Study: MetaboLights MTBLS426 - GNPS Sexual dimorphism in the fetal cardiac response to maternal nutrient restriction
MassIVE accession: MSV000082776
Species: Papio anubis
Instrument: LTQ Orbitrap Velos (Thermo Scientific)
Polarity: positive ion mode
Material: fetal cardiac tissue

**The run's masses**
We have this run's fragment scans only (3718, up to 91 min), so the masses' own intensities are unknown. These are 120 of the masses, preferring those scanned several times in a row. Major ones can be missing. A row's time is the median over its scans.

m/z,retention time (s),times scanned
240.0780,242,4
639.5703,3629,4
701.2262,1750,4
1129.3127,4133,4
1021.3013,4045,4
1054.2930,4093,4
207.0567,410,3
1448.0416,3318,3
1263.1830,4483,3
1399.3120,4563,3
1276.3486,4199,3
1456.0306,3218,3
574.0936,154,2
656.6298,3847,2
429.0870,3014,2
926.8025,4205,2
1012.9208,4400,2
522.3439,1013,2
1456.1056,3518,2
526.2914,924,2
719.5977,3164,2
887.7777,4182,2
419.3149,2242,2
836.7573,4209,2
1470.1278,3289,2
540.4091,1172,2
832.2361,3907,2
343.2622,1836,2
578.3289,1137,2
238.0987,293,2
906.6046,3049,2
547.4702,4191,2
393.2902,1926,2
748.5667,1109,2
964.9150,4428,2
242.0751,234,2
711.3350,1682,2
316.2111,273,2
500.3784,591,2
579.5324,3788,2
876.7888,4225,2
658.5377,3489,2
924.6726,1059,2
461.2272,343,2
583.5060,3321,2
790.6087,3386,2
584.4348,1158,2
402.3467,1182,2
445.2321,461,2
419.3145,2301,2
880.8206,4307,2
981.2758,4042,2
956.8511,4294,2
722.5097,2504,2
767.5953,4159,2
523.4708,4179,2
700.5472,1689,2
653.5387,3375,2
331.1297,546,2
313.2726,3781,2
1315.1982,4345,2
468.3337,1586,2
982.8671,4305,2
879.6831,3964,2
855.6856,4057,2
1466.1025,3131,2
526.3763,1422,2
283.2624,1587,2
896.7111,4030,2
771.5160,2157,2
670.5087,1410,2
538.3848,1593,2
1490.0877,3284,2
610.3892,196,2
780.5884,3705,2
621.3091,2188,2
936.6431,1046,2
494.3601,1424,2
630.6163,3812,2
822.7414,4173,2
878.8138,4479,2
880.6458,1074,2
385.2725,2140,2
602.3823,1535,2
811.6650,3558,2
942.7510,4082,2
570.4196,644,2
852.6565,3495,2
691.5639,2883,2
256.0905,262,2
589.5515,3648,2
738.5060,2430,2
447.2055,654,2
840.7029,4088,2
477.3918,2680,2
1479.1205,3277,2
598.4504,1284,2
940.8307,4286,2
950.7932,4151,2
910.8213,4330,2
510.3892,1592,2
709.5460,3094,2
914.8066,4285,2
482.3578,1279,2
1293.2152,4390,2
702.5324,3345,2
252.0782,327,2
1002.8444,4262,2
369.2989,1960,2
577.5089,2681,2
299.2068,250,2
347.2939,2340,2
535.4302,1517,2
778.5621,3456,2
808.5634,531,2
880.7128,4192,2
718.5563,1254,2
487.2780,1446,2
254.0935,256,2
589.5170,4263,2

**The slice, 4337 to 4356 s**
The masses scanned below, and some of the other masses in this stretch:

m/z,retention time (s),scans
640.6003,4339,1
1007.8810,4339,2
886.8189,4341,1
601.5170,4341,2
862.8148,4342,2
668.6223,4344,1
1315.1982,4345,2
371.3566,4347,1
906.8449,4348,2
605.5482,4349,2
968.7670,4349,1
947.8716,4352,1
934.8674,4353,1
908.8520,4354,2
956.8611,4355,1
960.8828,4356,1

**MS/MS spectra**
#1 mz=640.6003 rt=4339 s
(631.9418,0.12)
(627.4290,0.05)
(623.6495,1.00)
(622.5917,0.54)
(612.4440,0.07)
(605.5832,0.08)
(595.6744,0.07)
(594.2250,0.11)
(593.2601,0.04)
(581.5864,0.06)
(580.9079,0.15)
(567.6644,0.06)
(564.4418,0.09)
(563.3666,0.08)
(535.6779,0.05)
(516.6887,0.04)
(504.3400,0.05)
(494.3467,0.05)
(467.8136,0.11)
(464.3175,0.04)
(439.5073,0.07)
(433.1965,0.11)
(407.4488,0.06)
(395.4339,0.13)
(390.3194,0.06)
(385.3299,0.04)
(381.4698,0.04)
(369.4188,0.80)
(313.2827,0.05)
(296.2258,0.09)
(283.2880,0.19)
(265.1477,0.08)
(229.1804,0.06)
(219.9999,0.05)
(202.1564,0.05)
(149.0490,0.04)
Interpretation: Tentative composition C43H78NO2+. Some main peaks are unassigned, so the spectrum may be mixed.

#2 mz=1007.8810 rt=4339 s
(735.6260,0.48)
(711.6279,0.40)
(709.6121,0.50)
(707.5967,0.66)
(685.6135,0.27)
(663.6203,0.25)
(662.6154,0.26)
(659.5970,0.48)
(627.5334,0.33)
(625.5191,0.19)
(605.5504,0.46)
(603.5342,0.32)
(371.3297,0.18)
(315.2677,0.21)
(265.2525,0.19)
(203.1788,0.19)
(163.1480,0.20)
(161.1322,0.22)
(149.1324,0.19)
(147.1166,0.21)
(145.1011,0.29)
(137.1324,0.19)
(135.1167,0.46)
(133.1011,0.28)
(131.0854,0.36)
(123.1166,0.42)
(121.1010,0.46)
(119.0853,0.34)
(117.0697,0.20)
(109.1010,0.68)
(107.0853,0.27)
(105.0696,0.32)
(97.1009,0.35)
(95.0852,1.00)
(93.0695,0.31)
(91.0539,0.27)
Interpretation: Tentative composition C65H116NO6+.

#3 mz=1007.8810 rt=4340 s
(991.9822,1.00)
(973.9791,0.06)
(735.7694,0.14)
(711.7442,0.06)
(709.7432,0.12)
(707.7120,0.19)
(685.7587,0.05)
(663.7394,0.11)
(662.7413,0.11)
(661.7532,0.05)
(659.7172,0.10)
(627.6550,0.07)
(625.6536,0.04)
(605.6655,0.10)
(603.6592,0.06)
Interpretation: Tentative composition C65H116NO6+. What was isolated is the M+1 isotope of that ion.

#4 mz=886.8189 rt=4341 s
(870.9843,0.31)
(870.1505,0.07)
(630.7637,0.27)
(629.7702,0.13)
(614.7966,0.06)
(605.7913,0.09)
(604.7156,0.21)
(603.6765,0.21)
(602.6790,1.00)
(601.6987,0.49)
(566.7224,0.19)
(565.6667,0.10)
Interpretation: Tentative composition C57H108NO5+. Another ion of the same compound would help confirm this.

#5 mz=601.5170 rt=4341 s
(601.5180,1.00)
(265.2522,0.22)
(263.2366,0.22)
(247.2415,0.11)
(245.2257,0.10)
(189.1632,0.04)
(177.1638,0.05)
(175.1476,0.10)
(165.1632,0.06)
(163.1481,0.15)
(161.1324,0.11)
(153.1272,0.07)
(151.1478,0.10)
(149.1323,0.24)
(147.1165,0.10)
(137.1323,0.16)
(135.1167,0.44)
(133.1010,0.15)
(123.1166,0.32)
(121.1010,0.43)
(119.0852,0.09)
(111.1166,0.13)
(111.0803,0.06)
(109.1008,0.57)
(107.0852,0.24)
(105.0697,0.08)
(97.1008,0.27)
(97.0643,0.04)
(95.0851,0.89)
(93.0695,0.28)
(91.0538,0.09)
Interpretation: C39H69O4+; most likely C39H70O5 as [M+H-H2O]+. No structure assigned.
Assigned peaks:
  91.0538: C7H7+
  93.0695: C7H9+
  95.0851: C7H11+
  97.0643: C6H9O+
  97.1008: C7H13+
  105.0697: C8H9+
  107.0852: C8H11+
  109.1008: C8H13+
  111.0803: C7H11O+
  111.1166: C8H15+
  119.0852: C9H11+
  121.1010: C9H13+
  123.1166: C9H15+
  133.1010: C10H13+
  135.1167: C10H15+
  137.1323: C10H17+
  147.1165: C11H15+
  149.1323: C11H17+
  151.1478: C11H19+
  153.1272: C10H17O+
  161.1324: C12H17+
  163.1481: C12H19+
  165.1632: C12H21+
  175.1476: C13H19+
  177.1638: C13H21+
  189.1632: C14H21+
  245.2257: C18H29+
  247.2415: C18H31+
  263.2366: C18H31O+
  265.2522: C18H33O+
  601.5180: C39H69O4+ precursor

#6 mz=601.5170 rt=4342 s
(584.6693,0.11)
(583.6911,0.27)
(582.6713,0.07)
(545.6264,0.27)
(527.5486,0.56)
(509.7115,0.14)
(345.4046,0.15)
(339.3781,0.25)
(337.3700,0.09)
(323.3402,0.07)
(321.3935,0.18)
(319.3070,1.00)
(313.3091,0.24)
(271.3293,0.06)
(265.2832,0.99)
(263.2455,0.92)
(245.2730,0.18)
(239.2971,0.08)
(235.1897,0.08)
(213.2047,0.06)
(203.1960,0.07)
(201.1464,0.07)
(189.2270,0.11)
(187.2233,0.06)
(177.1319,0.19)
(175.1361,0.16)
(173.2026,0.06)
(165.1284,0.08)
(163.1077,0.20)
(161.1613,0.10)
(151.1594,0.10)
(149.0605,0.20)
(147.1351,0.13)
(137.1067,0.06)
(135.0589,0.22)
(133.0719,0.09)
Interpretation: Tentative composition C39H69O4+. This scan alone may not settle the call. Some main peaks are unassigned, so the spectrum may be mixed.

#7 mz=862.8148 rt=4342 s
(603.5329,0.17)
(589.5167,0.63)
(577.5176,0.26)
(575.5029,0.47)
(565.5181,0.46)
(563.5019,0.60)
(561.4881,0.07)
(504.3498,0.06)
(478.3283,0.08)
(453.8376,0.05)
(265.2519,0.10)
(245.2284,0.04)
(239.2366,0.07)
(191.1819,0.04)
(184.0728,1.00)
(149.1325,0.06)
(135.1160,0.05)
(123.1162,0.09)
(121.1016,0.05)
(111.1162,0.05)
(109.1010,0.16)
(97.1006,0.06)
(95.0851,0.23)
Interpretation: Small ions: 149.1325 C11H17+, 123.1162 C9H15+, 109.1010 C8H13+, 97.1006 C7H13+, 95.0851 C7H11+. No formula scored well. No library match.

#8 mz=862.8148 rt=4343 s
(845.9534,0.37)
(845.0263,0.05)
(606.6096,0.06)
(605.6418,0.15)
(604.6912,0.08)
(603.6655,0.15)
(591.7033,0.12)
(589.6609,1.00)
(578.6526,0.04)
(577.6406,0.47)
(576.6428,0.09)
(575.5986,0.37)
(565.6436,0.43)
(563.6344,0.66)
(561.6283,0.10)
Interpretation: Tentative composition C55H108NO5+. This scan alone may not settle the call.
Assigned peaks:
  576.6428: C40H82N+
  589.6609: C42H85+

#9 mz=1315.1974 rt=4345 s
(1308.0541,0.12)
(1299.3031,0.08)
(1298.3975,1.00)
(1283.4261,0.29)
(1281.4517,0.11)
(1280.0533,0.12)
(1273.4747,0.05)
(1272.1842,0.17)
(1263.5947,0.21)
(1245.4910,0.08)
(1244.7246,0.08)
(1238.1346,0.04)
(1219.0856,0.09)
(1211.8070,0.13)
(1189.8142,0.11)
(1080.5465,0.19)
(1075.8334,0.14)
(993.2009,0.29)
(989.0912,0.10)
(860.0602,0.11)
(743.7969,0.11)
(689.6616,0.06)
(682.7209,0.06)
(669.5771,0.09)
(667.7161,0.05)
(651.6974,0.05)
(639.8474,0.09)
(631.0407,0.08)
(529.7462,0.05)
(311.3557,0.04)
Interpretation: Tentative composition C90H156NO4+. Another ion of the same compound would help confirm this. Some main peaks are unassigned, so the spectrum may be mixed.

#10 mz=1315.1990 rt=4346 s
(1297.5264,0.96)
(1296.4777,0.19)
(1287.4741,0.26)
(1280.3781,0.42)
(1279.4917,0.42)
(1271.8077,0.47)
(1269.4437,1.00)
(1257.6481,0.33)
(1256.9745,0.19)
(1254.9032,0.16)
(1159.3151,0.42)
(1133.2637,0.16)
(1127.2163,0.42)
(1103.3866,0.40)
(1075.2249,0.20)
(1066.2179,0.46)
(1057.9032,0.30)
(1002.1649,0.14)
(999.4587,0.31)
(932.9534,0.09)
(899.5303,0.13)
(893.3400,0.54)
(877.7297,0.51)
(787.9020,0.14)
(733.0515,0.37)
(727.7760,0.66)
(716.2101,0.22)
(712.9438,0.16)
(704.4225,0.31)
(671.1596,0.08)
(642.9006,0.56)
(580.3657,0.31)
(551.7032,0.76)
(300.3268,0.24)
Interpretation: Tentative composition C90H156NO4+. Another ion of the same compound would help confirm this. Some main peaks are unassigned, so the spectrum may be mixed.

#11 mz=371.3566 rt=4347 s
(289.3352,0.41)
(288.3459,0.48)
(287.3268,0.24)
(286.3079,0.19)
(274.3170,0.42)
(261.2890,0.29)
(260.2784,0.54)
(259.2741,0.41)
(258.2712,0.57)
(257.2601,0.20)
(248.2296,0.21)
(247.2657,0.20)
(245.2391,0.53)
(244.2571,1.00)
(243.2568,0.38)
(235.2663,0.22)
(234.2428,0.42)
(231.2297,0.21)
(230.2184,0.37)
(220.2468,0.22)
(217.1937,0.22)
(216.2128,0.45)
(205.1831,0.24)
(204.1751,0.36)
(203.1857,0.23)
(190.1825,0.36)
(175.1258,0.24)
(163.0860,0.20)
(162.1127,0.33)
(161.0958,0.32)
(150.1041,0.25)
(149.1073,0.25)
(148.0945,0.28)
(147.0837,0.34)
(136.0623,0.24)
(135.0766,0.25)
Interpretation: Small ions: 162.1127 C7H16NO3+, 149.1073 C9H13N2+. No formula scored well. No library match.

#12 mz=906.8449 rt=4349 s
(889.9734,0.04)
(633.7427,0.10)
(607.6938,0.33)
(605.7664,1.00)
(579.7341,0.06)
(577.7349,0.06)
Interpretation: Tentative composition C57H112NO6+.

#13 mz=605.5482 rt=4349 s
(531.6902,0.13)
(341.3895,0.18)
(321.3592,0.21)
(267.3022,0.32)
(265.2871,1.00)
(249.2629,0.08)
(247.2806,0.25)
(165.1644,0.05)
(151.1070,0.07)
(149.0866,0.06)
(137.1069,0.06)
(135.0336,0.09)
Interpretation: Composition C39H73O4+; not identified further. This scan alone may not settle the call.

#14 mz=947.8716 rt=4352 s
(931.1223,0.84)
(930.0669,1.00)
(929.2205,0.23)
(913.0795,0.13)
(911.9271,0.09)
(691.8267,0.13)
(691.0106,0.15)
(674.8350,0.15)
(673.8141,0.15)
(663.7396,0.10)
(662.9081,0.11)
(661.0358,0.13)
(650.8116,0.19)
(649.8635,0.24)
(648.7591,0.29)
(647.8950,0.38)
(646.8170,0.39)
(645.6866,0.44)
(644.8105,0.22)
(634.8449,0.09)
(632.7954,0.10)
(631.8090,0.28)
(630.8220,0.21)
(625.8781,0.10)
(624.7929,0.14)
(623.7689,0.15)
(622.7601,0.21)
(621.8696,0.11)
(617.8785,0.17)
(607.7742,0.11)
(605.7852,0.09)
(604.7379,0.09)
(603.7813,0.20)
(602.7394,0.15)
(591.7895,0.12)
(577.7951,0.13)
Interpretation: Composition C59H115N2O6+; not identified further. Another ion of the same compound would help confirm this.

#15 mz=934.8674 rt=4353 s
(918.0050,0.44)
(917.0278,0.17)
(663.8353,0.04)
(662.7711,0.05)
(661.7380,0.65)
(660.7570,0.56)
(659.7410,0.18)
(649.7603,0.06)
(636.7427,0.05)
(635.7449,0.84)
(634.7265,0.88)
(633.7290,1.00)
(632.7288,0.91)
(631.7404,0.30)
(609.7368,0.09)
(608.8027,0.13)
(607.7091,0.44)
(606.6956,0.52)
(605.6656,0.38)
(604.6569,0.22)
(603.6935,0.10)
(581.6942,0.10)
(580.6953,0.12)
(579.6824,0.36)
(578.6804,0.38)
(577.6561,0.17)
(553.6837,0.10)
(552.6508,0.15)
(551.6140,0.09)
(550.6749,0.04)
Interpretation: Tentative composition C59H114NO6+. What was isolated is the M+2 isotope of that ion.

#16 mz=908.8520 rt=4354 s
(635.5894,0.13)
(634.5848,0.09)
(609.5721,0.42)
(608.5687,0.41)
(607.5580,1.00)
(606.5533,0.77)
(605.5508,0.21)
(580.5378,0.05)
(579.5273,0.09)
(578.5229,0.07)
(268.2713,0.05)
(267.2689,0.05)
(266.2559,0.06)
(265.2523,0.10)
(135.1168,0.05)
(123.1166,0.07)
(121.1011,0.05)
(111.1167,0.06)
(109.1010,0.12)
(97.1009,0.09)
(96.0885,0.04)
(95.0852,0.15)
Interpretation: Tentative composition C57H112NO6+. What was isolated is the M+2 isotope of that ion.

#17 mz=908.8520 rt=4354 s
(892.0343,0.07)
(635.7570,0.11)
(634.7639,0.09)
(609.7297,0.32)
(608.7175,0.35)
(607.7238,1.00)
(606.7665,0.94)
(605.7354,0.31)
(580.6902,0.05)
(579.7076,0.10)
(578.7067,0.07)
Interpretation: Tentative composition C57H112NO6+. What was isolated is the M+2 isotope of that ion.

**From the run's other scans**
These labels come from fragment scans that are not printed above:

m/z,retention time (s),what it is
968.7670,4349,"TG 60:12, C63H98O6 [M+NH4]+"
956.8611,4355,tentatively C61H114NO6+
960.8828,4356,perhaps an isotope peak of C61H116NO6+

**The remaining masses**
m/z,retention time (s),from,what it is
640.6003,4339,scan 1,tentatively C43H78NO2+ (the spectrum may be mixed)
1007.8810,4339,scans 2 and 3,perhaps an isotope peak of C65H116NO6+
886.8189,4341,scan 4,tentatively C57H108NO5+
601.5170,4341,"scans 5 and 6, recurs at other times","probably C39H70O5 [M+H-H2O]+ (perhaps background, or a peak's tail)"
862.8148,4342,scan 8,tentatively C55H108NO5+
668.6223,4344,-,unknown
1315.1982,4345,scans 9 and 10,tentatively C90H156NO4+ (the spectrum may be mixed)
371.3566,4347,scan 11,unknown
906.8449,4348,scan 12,tentatively C57H112NO6+
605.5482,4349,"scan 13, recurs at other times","probably C39H73O4+ (perhaps background, or a peak's tail)"
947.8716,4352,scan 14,probably C59H115N2O6+
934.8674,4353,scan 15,perhaps an isotope peak of C59H114NO6+
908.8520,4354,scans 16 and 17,perhaps an isotope peak of C57H112NO6+